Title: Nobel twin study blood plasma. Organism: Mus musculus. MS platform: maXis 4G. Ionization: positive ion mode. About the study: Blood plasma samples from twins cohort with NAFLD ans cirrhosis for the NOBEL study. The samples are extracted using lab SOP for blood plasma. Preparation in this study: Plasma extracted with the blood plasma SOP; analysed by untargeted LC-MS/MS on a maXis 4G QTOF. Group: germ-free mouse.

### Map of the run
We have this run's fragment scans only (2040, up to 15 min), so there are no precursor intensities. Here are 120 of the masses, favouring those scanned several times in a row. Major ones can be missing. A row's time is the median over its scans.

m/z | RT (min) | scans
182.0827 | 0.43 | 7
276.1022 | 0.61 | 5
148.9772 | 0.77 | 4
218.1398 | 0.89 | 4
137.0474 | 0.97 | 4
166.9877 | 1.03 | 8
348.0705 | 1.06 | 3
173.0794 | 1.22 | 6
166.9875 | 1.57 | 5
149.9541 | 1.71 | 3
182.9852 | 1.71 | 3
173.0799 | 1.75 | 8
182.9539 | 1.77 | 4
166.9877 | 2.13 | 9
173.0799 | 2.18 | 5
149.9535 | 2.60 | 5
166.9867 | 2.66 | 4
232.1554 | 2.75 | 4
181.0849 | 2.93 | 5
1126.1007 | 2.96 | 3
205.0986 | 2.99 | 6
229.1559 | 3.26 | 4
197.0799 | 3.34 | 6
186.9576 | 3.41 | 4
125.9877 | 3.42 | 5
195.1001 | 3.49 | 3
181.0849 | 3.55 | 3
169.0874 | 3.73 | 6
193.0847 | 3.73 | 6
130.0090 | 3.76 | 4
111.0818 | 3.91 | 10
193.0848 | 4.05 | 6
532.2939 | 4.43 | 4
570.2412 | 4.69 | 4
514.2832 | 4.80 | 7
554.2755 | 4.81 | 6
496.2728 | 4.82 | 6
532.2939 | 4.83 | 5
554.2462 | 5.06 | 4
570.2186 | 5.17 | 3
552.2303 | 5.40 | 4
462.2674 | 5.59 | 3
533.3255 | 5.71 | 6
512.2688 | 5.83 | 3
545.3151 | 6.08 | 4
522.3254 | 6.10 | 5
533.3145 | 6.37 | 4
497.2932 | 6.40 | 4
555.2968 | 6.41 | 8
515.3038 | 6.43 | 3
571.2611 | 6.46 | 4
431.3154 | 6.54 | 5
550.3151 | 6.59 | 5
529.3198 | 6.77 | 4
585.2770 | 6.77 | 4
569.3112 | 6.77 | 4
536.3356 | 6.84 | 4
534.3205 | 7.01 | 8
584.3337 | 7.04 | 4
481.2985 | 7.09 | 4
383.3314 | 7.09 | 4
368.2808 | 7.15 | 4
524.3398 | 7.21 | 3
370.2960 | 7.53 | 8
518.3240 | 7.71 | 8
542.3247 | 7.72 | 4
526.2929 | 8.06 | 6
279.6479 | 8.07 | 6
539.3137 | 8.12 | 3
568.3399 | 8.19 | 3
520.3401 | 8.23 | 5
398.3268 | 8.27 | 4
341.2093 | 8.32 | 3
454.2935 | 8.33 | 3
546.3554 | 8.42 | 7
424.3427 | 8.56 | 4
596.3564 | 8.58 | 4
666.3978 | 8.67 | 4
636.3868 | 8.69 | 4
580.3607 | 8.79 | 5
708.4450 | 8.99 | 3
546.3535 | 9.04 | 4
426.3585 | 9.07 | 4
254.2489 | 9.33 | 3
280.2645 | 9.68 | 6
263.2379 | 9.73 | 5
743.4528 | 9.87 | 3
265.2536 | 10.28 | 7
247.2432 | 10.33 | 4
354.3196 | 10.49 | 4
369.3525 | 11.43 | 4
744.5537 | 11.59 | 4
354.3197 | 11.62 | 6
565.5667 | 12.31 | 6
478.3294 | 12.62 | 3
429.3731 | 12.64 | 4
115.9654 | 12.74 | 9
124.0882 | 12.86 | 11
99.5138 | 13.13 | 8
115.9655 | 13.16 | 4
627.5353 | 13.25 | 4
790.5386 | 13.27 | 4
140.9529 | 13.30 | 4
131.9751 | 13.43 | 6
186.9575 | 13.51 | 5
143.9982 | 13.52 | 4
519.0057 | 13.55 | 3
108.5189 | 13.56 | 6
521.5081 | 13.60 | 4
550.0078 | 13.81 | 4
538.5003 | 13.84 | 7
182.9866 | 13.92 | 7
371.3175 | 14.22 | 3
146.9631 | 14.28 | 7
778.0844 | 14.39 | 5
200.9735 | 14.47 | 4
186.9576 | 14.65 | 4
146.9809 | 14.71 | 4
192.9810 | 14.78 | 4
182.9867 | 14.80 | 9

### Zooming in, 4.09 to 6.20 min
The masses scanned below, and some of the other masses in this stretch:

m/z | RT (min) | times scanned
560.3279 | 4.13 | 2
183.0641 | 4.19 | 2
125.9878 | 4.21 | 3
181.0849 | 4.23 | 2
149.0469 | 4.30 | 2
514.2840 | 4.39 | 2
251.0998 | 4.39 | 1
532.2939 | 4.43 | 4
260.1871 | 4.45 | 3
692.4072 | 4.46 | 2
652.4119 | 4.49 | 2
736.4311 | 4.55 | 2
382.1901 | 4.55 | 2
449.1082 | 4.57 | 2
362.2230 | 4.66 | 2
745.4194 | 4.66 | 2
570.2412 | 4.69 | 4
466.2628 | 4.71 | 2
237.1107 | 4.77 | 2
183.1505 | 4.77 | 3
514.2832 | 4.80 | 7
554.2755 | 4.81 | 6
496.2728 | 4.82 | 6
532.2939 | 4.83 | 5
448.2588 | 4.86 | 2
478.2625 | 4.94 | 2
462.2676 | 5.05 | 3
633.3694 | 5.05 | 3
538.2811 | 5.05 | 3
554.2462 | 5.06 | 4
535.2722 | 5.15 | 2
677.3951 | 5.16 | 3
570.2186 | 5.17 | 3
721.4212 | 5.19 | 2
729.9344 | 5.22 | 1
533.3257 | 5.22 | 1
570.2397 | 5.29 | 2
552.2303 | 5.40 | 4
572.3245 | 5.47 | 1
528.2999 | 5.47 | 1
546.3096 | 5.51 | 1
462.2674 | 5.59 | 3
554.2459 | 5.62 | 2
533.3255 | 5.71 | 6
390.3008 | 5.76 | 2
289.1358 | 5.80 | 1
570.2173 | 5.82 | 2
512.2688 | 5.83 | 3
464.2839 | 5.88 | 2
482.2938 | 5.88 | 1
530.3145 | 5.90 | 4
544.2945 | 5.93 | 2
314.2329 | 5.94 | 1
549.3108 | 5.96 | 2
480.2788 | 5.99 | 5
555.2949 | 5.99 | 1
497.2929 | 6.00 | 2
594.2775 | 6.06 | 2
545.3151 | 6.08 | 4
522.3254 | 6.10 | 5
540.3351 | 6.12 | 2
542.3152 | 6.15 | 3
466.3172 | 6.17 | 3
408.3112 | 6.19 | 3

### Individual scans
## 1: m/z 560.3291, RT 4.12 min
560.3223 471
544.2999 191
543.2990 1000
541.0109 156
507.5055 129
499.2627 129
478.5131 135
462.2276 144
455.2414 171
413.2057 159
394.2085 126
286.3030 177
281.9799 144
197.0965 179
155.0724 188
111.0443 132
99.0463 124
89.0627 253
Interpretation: The ion is C24H50NO13+. A better scan would help confirm this.

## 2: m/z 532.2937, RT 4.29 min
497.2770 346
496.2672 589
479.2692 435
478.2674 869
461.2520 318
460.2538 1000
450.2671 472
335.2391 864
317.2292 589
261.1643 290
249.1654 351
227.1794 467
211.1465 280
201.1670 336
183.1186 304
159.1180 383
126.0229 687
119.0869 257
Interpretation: The ion is C26H46NO8S+. (p = 0.98). Likely class: Steroids and steroid derivatives.
Candidates for C26H45NO8S [M+H]+, with the chance of each: 0.12 CC(CCC(=O)NCCS(=O)(=O)O)C1CCC2(O)C3C(O)CC4CC(O)CC(O)C4(C)C3CCC12C | 0.09 CC(CCC(=O)NCCS(=O)(=O)O)C1CCC2C3C(O)CC4C(O)C(O)CCC4(C)C3CC(O)C12C | 0.05 CC(CCC(=O)NCCS(=O)(=O)O)C1CCC2C3C(O)C(O)C4CC(O)CCC4(C)C3CC(O)C12C (in silico) | 0.74 other
Annotated peaks: 119.0869 = C9H11+ | 126.0229 = C2H8NO3S+ | 159.1180 = C12H15+ | 183.1186 = C14H15+ | 249.1654 = C19H21+ | 317.2292 = C24H29+ | 335.2391 = C24H31O+ | 460.2538 = C26H38NO4S+ | 478.2674 = C26H40NO5S+ (3 H2O lost)

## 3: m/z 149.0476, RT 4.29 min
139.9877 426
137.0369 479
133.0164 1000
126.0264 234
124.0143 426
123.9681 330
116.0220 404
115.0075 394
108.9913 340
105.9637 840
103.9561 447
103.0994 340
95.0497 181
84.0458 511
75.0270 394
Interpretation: By mass alone: 84.0458 C4H6NO+. Often a marker: 84.0458 (glutamate or glutamine fragment); isomers are possible.

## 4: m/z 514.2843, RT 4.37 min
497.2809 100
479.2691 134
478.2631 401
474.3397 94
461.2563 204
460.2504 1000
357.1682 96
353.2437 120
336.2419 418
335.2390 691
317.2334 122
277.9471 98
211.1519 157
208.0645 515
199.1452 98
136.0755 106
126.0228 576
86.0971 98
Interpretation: The ion is C26H44NO7S+. (p = 1.00).
Candidates for C26H43NO7S [M+H]+, with the chance of each: 0.39 7-oxo-taurodeoxycholate, CC(CCC(=O)NCCS(=O)(=O)O)C1CCC2C3C(=O)CC4CC(O)CCC4(C)C3CC(O)C12C | 0.08 CC(CCC(=O)NCCS(=O)(=O)O)C1CCC2C3C(=CC(O)C12C)C1(C)CCC(O)CC1CC3O | 0.07 CC(CCC(=O)NCCS(=O)(=O)O)C1CCC23C4C(CC(O)C12C)C1(C)CCC(O)CC1CC43O | 0.03 CC(CCC(=O)NCCS(=O)(=O)O)C1CCC2C3C(O)CC4CC(=O)CCC4(C)C3CC(O)C12C | 0.43 other
Annotated peaks: 86.0971 = C5H12N+ | 126.0228 = C2H8NO3S+ | 208.0645 = C7H14NO4S+ | 335.2390 = C24H31O+ | 336.2419 = C16H34NO6+ | 460.2504 = C23H40O7S+•

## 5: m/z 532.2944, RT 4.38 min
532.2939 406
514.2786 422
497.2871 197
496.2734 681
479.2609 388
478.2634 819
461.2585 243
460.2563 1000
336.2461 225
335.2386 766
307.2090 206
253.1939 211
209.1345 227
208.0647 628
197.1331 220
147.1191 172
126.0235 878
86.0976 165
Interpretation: Ion C26H46NO8S+, likely [M+H]+ of C26H45NO8S; structure open. (p = 0.92). Likely class: Steroids and steroid derivatives.
Annotated peaks: 86.0976 = C5H12N+ | 126.0235 = C2H8NO3S+ | 197.1331 = C15H17+ | 208.0647 = C7H14NO4S+ | 209.1345 = C16H17+ | 335.2386 = C24H31O+ | 336.2461 = C24H32O+• | 460.2563 = C26H38NO4S+ | 497.2871 = C26H43NO6S+• | 532.2939 = precursor

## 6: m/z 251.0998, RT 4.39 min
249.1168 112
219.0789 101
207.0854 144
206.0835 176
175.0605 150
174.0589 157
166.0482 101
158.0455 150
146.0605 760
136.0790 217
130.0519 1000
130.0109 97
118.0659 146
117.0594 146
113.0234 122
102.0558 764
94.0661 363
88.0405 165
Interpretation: By mass alone: 113.0234 C5H5O3+, 102.0558 C4H8NO2+, 94.0661 C6H8N+, 88.0405 C3H6NO2+.

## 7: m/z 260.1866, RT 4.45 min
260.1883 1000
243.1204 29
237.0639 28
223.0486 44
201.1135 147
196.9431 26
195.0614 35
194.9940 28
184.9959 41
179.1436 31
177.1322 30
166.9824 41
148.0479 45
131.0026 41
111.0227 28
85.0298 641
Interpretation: The ion is C13H26NO4+. (p = 0.93).
Annotated peaks: 85.0298 = C4H5O2+ | 179.1436 = C12H19O+ | 201.1135 = C10H17O4+ (C3H9N lost) | 260.1883 = precursor

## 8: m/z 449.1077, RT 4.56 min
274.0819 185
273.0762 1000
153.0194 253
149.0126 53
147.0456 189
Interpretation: The ion is C21H21O11+. A better scan would help confirm this.

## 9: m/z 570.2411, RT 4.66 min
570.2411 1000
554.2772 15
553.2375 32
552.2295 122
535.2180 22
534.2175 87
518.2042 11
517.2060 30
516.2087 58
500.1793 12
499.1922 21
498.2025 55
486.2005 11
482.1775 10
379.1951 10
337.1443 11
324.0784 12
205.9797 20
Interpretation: Level 4: C26H30F2N9O4+.
Annotated peaks: 482.1775 = C23H22F2N7O3+ (C3H8N2O lost) | 499.1922 = C24H25F2N6O4+ (C2H5N3 lost) | 500.1793 = C25H20F2N9O+ | 516.2087 = C26H24F2N9O+ (3 H2O lost) | 517.2060 = C22H25F2N9O4+• | 534.2175 = C26H27FN8O4+• | 552.2295 = C26H28F2N9O3+ (H2O lost) | 553.2375 = C26H29F2N9O3+• | 570.2411 = precursor

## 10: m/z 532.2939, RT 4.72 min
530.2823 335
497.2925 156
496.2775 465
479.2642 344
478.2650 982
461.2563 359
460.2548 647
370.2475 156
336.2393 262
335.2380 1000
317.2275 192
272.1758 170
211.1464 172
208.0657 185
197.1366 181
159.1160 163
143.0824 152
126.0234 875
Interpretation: Ion C26H46NO8S+, likely [M+H]+ of C26H45NO8S; structure open. (p = 0.92).
Annotated peaks: 126.0234 = C2H8NO3S+ | 197.1366 = C12H21S+ | 208.0657 = C7H14NO4S+ | 317.2275 = C24H29+ | 335.2380 = C24H31O+ | 370.2475 = C16H36NO8+ | 460.2548 = C26H38NO4S+ | 478.2650 = C26H40NO5S+ (3 H2O lost) | 496.2775 = C26H42NO6S+ (2 H2O lost)

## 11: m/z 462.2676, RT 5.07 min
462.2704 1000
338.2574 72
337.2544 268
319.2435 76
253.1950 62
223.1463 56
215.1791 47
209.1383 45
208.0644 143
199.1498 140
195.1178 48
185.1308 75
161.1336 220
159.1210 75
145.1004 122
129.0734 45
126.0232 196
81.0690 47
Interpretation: The ion is C26H40NO4S+. (p = 0.97).
Annotated peaks: 126.0232 = C2H8NO3S+ | 129.0734 = C7H13S+ | 159.1210 = C9H19S+ | 161.1336 = C12H17+ | 195.1178 = C15H15+ | 199.1498 = C15H19+ | 208.0644 = C7H14NO4S+ | 209.1383 = C13H21S+ | 319.2435 = C24H31+ | 337.2544 = C24H33O+ | 462.2704 = precursor

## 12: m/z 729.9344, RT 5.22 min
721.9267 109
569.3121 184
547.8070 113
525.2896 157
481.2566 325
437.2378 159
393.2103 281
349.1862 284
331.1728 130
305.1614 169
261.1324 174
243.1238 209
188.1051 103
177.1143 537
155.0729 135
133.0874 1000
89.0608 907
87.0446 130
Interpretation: By mass alone: 133.0874 C6H13O3+, 89.0608 C4H9O2+, 87.0446 C4H7O2+. Often a marker: 133.0874 (polyethylene glycol unit), 89.0608 (polyethylene glycol unit); isomers are possible.

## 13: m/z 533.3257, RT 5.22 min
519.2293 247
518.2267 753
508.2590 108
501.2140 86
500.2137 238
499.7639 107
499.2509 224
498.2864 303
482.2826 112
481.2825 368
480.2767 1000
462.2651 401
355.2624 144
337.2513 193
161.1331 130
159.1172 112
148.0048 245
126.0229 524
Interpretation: The ion is C26H49N2O7S+.

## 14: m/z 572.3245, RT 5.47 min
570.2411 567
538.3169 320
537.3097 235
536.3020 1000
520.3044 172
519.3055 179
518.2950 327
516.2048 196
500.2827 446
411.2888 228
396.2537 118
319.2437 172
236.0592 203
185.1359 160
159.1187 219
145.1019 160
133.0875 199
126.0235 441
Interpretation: Precursor loses 3 H2O to 518.2950. By mass alone: 159.1187 C12H15+, 145.1019 C11H13+, 133.0875 C6H13O3+. Often a marker: 133.0875 (polyethylene glycol unit); isomers are possible.

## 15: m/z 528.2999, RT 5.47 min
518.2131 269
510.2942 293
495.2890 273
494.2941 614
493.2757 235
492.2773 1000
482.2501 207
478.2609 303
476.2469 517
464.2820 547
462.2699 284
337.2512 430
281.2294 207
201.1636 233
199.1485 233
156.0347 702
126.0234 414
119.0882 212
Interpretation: The ion is C27H46NO7S+.

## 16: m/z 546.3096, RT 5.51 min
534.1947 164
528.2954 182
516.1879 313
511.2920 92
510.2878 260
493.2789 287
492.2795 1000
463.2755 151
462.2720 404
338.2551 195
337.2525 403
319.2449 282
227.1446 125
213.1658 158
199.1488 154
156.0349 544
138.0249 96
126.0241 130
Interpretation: Ion C27H48NO8S+, likely [M+H]+ of C27H47NO8S; structure open. (p = 0.97).
Candidates for C27H47NO8S [M+H]+, with the chance of each: 0.36 CC(CCC(=O)NC(CO)CS(=O)(=O)O)C1CCC2C3C(O)CC4CC(O)CCC4(C)C3CC(O)C12C | 0.64 other
Annotated peaks: 199.1488 = C15H19+ | 213.1658 = C16H21+ | 227.1446 = C16H19O+ | 319.2449 = C24H31+ | 462.2720 = C26H40NO4S+

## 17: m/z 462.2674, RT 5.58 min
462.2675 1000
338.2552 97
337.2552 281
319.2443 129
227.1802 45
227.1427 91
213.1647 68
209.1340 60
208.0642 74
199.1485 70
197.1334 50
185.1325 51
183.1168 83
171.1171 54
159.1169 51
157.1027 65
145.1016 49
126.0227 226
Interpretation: Level 3: related to the [M+H-2H2O]+ ion of Taurodeoxycholic acid, CC(CCC(=O)NCCS(=O)(=O)O)C1CCC2C3CCC4CC(O)CCC4(C)C3CC(O)C12C, with -H2 (-2.0157 Da). That gives C26H40NO4S+. The formula is firmer than the structure.
Annotated peaks: 126.0227 = C2H8NO3S+ | 145.1016 = C11H13+ | 157.1027 = C12H13+ | 197.1334 = C15H17+ | 209.1340 = C16H17+ | 213.1647 = C16H21+ | 227.1802 = C17H23+ | 319.2443 = C24H31+ | 337.2552 = C24H33O+ | 338.2552 = C20H36NOS+ | 462.2675 = precursor

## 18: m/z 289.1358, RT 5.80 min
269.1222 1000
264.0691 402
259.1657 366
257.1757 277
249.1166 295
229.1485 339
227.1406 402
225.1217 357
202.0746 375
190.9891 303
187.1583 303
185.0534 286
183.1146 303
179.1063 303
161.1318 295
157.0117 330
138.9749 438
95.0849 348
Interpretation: Precursor loses CH2O2 + H2O to 225.1217.

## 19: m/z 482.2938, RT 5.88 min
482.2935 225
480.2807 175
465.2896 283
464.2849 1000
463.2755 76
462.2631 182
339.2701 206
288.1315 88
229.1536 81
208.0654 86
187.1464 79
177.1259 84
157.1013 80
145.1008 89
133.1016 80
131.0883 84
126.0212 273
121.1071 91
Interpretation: Ion formula probably C26H44NO5S+. This ion alone may not settle the call. (p = 0.82).
Annotated peaks: 133.1016 = C10H13+ | 208.0654 = C7H14NO4S+ | 339.2701 = C24H35O+ | 464.2849 = C26H42NO4S+ (H2O lost) | 482.2935 = precursor

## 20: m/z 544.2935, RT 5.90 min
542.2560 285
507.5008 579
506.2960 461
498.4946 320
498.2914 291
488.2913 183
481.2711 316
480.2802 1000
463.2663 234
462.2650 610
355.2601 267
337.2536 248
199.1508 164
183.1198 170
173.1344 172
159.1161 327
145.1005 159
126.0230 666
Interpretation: The ion is C27H46NO8S+. A better scan would help confirm this.

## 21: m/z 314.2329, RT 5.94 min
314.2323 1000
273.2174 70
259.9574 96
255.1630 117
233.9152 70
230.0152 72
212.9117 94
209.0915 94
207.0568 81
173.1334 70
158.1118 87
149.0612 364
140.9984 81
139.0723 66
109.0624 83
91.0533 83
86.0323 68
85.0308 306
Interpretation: No annotation.

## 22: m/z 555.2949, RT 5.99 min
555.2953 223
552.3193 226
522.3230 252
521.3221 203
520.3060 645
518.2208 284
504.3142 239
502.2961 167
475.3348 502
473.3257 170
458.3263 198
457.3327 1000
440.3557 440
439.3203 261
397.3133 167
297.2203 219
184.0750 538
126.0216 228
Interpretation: Unassigned.

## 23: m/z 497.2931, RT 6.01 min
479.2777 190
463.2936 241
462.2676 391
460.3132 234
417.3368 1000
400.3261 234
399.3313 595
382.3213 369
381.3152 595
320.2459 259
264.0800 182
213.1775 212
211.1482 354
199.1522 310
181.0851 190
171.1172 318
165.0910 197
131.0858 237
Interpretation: The ion is C27H45O6S+. A better scan would help confirm this.

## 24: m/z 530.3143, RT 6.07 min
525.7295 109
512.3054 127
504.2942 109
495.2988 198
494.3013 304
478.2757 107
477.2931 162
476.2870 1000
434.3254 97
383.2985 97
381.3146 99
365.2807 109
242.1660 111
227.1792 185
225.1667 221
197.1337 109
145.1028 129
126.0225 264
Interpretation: Ion formula probably C27H48NO7S+. (p = 0.88).
Candidates for C27H47NO7S [M+H]+, with the chance of each: 0.14 CC(CCC(=O)N(C)CCS(=O)(=O)O)C1CCC2C3C(O)CC4CC(O)CCC4(C)C3CC(O)C12C | 0.13 CC(CS(=O)(=O)O)NC(=O)CCC(C)C1CCC2C3C(O)C(O)C4CC(O)CCC4(C)C3CCC12C | 0.05 CC(CCC(=O)N(C)CCS(=O)(=O)O)C1CCC2C3C(O)C(O)C4CC(O)CCC4(C)C3CCC12C | 0.68 other
Annotated peaks: 126.0225 = C2H8NO3S+ | 145.1028 = C11H13+ | 197.1337 = C15H17+ | 225.1667 = C17H21+ | 383.2985 = C26H39O2+ | 476.2870 = C27H42NO4S+ (3 H2O lost) | 512.3054 = C27H46NO6S+ (H2O lost)

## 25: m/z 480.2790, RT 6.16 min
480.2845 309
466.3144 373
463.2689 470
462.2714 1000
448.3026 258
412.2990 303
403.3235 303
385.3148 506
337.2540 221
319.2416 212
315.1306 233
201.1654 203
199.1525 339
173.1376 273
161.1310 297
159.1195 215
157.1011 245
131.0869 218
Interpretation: Ion formula probably C26H42NO5S+.

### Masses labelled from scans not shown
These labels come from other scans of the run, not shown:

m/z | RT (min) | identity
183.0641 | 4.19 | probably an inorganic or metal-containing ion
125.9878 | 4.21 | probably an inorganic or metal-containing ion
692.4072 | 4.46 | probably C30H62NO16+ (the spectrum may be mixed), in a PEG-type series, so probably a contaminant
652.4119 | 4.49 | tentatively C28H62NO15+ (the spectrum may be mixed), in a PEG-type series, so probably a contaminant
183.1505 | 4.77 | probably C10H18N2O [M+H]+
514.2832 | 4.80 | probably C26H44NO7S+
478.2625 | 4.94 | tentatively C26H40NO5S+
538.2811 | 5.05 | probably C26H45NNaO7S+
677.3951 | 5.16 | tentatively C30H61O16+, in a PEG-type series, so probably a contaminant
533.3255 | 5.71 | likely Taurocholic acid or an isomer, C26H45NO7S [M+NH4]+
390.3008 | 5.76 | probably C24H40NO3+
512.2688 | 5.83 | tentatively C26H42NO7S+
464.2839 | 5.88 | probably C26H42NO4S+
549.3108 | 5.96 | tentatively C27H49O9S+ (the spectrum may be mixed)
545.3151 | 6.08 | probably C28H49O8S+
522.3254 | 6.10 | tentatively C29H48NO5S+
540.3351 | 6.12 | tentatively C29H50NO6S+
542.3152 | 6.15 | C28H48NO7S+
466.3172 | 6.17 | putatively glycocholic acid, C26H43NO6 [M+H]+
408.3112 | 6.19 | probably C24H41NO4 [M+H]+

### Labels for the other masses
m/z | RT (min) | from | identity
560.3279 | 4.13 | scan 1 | probably C24H50NO13+, in a PEG-type series, so probably a contaminant
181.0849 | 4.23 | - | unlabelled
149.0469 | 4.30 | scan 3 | unlabelled
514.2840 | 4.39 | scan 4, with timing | probably [M+H-H2O]+ of the molecule that gives 532.2939 (C26H45NO8S)
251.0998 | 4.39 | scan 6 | unlabelled
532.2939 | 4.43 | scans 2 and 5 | probably C26H45NO8S [M+H]+
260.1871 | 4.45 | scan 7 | C13H26NO4+
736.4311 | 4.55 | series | probably an ethoxylated polymer, one of a series with steps of C2H4O
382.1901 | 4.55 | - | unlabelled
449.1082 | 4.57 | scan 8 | probably C21H21O11+
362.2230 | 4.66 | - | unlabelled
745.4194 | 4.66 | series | probably an ethoxylated polymer, one of a series with steps of C2H4O
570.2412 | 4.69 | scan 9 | C26H30F2N9O4+
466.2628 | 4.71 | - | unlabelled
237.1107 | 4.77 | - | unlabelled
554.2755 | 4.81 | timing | probably [M+Na]+ of the molecule that gives 532.2939 (C26H45NO8S)
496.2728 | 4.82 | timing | probably [M+H-2H2O]+ of the molecule that gives 532.2939 (C26H45NO8S)
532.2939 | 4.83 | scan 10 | probably C26H45NO8S [M+H]+
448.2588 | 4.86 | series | probably an ethoxylated polymer, one of a series with steps of C2H4O
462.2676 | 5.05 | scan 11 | C26H40NO4S+
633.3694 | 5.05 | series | probably an ethoxylated polymer, one of a series with steps of C2H4O
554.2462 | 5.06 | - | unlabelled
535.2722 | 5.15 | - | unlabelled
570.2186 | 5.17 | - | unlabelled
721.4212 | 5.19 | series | probably an ethoxylated polymer, one of a series with steps of C2H4O
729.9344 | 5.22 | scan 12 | unlabelled
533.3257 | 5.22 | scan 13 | probably C26H49N2O7S+
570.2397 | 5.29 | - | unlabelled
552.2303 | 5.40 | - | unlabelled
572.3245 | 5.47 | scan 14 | unlabelled
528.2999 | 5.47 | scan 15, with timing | probably [M+H-H2O]+ of the molecule that gives 546.3096 (C27H47NO8S)
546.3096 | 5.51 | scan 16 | probably C27H47NO8S [M+H]+
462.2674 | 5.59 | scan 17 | C26H40NO4S+
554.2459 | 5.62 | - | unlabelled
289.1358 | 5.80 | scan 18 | unlabelled
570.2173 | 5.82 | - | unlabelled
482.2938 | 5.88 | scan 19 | tentatively C26H44NO5S+
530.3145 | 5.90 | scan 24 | tentatively C27H48NO7S+
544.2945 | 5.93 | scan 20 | probably C27H46NO8S+
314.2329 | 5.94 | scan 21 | unlabelled
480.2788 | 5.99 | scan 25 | tentatively C26H42NO5S+
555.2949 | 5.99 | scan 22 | unlabelled
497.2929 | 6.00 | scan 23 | probably C27H45O6S+
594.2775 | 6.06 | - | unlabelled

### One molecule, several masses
- At 4.43 min, 2 masses probably come from one molecule, C26H45NO8S: 532.2939 [M+H]+ and 514.2840 [M+H-H2O]+.
- At 4.83 min, 3 masses probably come from one molecule, C26H45NO8S: 532.2939 [M+H]+, 554.2755 [M+Na]+ and 496.2728 [M+H-2H2O]+.
- At 5.51 min, 2 masses probably come from one molecule, C27H47NO8S: 546.3096 [M+H]+ and 528.2999 [M+H-H2O]+.